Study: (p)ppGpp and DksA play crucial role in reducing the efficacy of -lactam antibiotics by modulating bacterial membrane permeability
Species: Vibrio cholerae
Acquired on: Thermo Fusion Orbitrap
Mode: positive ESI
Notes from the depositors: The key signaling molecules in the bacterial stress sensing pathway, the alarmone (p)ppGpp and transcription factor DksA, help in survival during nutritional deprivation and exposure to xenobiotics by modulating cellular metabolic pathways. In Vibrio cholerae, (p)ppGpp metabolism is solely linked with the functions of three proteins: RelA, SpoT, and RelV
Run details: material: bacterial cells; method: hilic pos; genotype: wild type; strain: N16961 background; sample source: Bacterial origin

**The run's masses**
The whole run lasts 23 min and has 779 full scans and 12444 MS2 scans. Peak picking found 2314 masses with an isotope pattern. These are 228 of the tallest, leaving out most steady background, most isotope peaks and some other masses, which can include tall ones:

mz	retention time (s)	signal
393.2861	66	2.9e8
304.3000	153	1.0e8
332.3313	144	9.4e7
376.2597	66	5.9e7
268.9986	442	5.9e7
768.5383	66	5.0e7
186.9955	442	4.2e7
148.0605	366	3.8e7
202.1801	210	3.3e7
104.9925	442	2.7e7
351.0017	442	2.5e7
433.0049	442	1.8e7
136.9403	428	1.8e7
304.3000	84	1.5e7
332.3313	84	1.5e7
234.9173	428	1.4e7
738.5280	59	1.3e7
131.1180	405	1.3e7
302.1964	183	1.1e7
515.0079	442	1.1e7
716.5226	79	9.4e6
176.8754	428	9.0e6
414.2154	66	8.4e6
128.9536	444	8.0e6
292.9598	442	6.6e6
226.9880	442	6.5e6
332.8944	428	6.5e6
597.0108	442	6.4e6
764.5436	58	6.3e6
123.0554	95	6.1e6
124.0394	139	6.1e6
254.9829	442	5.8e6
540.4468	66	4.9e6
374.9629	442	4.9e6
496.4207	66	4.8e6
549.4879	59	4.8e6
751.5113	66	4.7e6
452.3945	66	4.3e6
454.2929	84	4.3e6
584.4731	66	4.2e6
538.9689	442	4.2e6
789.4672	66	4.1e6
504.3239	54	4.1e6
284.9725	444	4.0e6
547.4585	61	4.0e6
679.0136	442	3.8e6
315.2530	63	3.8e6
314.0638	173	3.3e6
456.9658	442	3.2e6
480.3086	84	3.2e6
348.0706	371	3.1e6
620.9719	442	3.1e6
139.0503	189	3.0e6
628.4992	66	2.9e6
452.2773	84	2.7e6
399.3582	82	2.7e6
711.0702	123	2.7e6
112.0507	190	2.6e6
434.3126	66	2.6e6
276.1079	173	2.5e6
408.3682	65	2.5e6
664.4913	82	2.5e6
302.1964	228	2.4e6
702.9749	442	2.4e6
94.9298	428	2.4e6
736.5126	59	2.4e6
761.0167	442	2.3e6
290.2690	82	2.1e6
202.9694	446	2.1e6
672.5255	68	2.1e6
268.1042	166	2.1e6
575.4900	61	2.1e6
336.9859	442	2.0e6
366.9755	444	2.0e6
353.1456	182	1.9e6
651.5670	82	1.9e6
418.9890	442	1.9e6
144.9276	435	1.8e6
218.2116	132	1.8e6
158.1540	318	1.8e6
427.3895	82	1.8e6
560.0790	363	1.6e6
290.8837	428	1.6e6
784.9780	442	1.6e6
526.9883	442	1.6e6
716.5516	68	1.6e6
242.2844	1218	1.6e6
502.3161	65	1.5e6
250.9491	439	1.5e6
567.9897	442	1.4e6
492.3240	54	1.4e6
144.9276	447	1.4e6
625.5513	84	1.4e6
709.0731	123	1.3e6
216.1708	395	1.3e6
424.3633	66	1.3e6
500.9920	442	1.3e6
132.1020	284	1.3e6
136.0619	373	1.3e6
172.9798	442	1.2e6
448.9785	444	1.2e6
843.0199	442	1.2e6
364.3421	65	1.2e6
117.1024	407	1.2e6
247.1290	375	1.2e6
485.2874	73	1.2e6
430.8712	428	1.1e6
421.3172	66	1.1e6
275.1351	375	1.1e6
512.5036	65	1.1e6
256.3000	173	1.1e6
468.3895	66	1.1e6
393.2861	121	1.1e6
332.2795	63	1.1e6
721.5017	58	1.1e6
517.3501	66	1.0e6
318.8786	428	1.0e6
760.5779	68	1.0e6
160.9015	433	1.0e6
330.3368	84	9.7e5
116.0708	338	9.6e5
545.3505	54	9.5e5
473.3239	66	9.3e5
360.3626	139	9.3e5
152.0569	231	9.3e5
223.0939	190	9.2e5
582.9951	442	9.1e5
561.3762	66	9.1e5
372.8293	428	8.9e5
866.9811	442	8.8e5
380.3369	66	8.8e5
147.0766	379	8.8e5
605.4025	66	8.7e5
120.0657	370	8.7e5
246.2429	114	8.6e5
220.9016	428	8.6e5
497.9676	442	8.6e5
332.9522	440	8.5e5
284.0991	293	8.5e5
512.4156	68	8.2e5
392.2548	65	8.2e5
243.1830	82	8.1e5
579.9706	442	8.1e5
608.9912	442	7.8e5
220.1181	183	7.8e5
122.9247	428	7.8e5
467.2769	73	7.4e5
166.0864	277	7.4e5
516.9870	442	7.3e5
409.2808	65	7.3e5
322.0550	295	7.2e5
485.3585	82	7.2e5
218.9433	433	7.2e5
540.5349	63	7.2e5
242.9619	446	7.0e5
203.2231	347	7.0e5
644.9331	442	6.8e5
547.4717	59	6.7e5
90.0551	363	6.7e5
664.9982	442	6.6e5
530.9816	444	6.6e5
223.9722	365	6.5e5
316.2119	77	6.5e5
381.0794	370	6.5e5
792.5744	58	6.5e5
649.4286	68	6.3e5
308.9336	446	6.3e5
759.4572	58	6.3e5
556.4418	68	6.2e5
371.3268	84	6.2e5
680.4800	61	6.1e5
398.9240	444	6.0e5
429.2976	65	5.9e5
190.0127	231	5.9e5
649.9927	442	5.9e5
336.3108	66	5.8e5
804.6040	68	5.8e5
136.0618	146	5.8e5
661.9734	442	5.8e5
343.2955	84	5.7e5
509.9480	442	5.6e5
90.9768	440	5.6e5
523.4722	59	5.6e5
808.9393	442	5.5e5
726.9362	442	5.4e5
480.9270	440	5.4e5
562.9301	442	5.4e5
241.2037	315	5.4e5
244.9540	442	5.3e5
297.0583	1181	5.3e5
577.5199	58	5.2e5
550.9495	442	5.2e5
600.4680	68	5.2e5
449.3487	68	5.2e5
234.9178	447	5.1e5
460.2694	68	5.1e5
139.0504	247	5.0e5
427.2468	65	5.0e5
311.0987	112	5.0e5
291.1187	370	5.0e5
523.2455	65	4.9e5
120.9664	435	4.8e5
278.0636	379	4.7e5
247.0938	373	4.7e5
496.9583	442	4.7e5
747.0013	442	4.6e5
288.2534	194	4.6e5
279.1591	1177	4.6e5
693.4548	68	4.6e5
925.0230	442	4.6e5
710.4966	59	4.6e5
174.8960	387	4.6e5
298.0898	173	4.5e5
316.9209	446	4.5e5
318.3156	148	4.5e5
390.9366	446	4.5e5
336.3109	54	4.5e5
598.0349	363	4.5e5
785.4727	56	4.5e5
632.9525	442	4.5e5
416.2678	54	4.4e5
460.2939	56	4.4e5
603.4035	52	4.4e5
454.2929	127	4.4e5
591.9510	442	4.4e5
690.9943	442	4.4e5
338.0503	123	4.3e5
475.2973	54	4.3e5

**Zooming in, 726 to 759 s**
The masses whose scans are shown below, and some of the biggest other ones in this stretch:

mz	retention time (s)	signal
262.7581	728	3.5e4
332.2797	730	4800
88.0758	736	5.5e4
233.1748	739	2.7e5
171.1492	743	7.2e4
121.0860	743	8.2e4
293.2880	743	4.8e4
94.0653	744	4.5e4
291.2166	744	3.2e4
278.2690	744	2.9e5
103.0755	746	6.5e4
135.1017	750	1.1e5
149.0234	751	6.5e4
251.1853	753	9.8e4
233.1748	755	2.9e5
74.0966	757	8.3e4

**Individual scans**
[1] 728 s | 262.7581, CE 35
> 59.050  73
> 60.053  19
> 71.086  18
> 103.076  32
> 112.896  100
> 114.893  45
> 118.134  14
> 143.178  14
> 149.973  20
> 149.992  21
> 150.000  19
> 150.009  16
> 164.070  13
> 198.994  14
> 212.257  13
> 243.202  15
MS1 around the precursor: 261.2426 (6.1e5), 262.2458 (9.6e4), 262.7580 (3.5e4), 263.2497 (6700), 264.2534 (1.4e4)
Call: Fragments with one fitting formula: 59.050 C3H7O+. Formula: undetermined. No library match. The spectrum may be mixed.

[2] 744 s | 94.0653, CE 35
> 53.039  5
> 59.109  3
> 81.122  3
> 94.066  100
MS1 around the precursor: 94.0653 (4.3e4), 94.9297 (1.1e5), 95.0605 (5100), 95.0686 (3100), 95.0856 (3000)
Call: Ion formula C6H8N+; adduct and structure open. This scan alone may not settle the call.

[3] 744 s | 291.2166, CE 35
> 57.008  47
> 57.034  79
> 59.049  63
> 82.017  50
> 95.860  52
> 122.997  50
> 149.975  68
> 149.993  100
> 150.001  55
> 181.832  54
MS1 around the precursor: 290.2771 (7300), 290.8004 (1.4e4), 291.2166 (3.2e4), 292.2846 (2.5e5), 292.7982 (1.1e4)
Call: Ion formula probably C15H31O5+. This scan alone may not settle the call. Much of the strong signal is not assigned to this ion.

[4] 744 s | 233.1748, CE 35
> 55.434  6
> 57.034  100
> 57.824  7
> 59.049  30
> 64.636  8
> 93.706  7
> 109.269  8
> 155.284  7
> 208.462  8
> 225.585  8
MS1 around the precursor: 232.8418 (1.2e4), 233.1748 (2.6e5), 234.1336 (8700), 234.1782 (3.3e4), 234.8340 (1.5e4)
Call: Assigned ions: 59.049 C3H7O+, 57.034 C3H5O+. Ion formula C12H25O4+; adduct and structure open. (p = 0.99)

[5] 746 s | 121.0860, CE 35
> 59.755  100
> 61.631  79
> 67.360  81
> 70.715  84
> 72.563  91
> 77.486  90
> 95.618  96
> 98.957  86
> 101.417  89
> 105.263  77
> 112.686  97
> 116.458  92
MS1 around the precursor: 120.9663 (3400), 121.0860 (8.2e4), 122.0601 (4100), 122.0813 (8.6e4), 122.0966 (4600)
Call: Ion formula probably C5H13O3+. This ion alone may not settle the call. Much of the strong signal is not assigned to this ion.

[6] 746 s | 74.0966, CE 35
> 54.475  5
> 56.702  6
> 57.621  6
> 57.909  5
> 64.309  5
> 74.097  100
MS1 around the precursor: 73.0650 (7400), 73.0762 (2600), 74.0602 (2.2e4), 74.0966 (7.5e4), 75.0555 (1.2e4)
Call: Ion formula C4H12N+; adduct and structure open. This scan alone may not settle the call.

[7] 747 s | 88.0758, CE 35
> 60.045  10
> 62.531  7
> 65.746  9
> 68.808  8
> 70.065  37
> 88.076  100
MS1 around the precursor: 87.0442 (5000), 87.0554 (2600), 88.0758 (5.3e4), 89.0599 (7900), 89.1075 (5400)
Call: Precursor loses H2O to 70.065, C2H4 to 60.045. Likely formula C4H9NO ([M+H]+, ion C4H10NO+). (p = 0.98)

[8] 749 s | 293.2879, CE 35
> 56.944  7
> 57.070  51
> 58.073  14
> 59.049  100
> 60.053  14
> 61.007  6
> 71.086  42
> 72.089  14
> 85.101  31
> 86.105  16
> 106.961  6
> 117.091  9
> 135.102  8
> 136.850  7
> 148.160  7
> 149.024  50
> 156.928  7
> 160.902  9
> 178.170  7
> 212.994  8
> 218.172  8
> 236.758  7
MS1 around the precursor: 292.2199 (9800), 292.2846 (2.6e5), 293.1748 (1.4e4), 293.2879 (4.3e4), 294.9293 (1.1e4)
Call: Likely formula C16H34O3 ([M+NH4]+, ion C16H38NO3+). The selected precursor is its M+1 isotope peak. (p = 0.89)

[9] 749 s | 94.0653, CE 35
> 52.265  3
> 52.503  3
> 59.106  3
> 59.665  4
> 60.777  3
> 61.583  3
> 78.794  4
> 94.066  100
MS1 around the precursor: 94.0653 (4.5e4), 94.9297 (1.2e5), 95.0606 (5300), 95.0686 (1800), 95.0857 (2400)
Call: Ion formula C6H8N+; adduct and structure open. This scan alone may not settle the call.

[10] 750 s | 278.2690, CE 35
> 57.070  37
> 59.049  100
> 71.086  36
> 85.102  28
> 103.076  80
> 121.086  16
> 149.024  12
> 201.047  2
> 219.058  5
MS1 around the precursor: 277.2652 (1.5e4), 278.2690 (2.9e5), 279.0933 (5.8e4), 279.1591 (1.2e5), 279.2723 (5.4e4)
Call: Tentatively 1-[2-(2-methoxyethoxy)ethoxy]decane, CCCCCCCCCCOCCOCCOC or a related isomer (C15H32O3, [M+NH4]+). (p = 0.52)

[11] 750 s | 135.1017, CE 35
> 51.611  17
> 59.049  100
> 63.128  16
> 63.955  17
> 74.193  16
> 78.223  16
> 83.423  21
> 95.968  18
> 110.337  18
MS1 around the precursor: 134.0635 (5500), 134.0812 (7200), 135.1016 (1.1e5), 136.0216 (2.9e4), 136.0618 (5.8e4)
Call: Likely formula C6H14O3 ([M+H]+, ion C6H15O3+). Much of the strong signal is not assigned to this ion.

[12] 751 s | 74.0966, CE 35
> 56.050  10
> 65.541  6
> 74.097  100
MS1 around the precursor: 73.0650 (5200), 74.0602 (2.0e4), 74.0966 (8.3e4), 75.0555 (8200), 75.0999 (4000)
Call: Ion formula C4H12N+; adduct and structure open. This scan alone may not settle the call.

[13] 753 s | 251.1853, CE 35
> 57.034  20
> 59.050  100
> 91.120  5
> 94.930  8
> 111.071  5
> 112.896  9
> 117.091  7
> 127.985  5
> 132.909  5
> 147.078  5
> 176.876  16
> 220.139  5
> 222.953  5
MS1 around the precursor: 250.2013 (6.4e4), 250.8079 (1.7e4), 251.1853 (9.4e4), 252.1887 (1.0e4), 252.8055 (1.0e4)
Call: Likely formula C12H26O5 ([M+H]+, ion C12H27O5+). This scan alone may not settle the call. (p = 0.93).
Candidates for C12H26O5 [M+H]+, with the chance of each:
- Tetrapropylene glycol, CC(O)COC(C)COC(C)COC(C)CO, p=0.48
- CC(O)COCC(C)OC(C)COCC(C)O, p=0.06
- 1-[2-[2-(2-hydroxypropoxy)propoxy]propoxy]propan-2-ol, CC(O)COCC(C)OCC(C)OCC(C)O, p=0.05
- 3-[3-[3-(3-hydroxypropoxy)propoxy]propoxy]propan-1-ol, OCCCOCCCOCCCOCCCO, p=0.03
- none of these, p=0.38

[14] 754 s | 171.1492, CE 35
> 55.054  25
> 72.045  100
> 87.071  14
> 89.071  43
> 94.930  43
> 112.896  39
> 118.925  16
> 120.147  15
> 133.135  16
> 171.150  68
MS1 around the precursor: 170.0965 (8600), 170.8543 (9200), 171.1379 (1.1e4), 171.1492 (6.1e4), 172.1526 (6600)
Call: Fragment formulas: 89.071 C3H9N2O+, 72.045 C3H6NO+. Tentatively 3-Cyclohexyl-1,1-dimethylurea, CN(C)C(=O)NC1CCCCC1 (C9H18N2O, [M+H]+). (p = 0.59).
Candidates for C9H18N2O [M+H]+, with the chance of each:
- 3-Cyclohexyl-1,1-dimethylurea, CN(C)C(=O)NC1CCCCC1, p=0.59
- N,N,4,4,6-pentamethyl-5,6-dihydro-1,3-oxazin-2-amine, CC1CC(C)(C)N=C(N(C)C)O1, p=0.05
- none of these, p=0.36

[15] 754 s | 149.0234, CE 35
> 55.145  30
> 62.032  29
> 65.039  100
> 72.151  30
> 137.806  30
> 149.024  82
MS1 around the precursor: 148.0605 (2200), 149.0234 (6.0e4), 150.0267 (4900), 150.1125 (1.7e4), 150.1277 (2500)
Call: Ion formula C8H5O3+; adduct and structure open. This scan alone may not settle the call.

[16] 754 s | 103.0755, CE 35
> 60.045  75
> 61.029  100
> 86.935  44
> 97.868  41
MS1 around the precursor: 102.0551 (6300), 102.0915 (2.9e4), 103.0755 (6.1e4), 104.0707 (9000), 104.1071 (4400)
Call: Precursor loses C3H6 to 61.029. Likely formula C5H10O2 ([M+H]+, ion C5H11O2+).

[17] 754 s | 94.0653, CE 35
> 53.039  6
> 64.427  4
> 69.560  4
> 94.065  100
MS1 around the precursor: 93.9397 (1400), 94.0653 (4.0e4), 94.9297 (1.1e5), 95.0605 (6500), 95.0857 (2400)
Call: Ion formula C6H8N+; adduct and structure open. This scan alone may not settle the call.

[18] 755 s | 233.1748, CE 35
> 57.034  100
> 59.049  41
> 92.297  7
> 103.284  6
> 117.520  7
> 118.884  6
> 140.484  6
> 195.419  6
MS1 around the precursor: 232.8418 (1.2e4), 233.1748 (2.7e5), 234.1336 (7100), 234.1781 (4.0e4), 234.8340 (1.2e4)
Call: Ion formula C12H25O4+; adduct and structure open. (p = 0.93).
Candidates, with the chance of each:
- 3-[3-(3-prop-2-enoxypropoxy)propoxy]propan-1-ol, C=CCOCCCOCCCOCCCO as [M+H]+, p=0.05
- Tetrapropylene glycol, CC(O)COC(C)COC(C)COC(C)CO as [M+H-H2O]+, p=0.04
- CC=COC(C)COCC(C)OCC(C)O as [M+H]+ (in silico), p=0.03
- none of these, p=0.88

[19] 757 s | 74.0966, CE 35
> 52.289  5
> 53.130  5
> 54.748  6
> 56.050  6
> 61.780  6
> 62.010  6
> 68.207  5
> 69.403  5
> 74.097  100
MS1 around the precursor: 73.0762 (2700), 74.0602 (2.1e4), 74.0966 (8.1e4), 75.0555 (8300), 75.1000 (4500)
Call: Ion formula C4H12N+; adduct and structure open. This scan alone may not settle the call.

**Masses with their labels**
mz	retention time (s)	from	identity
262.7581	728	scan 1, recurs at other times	unlabelled (perhaps background, or a peak's tail)
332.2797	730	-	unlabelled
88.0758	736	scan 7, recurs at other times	probably C4H9NO [M+H]+ (perhaps background, or a peak's tail)
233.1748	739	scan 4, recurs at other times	C12H25O4+ (perhaps background, or a peak's tail)
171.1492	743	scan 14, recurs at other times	tentatively 3-Cyclohexyl-1,1-dimethylurea, C9H18N2O [M+H]+ (perhaps background, or a peak's tail)
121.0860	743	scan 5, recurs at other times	tentatively C5H13O3+ (the spectrum may be mixed) (perhaps background, or a peak's tail)
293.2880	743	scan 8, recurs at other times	perhaps an isotope peak of C16H38NO3+ (perhaps background, or a peak's tail)
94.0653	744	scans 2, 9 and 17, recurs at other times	probably C6H8N+ (perhaps background, or a peak's tail)
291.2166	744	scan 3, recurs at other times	tentatively C15H31O5+ (the spectrum may be mixed) (perhaps background, or a peak's tail)
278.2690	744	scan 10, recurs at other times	tentatively 1-[2-(2-methoxyethoxy)ethoxy]decane or an isomer, C15H32O3 [M+NH4]+, usually a lab contaminant (perhaps background, or a peak's tail)
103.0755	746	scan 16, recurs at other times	probably C5H10O2 [M+H]+ (perhaps background, or a peak's tail)
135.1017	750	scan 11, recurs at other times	probably C6H14O3 [M+H]+ (the spectrum may be mixed) (perhaps background, or a peak's tail)
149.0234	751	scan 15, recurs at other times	probably C8H5O3+ (perhaps background, or a peak's tail)
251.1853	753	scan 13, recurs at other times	probably C12H26O5 [M+H]+ (perhaps background, or a peak's tail)
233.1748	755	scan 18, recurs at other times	C12H25O4+ (perhaps background, or a peak's tail)
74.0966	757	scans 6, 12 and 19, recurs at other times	probably C4H12N+ (perhaps background, or a peak's tail)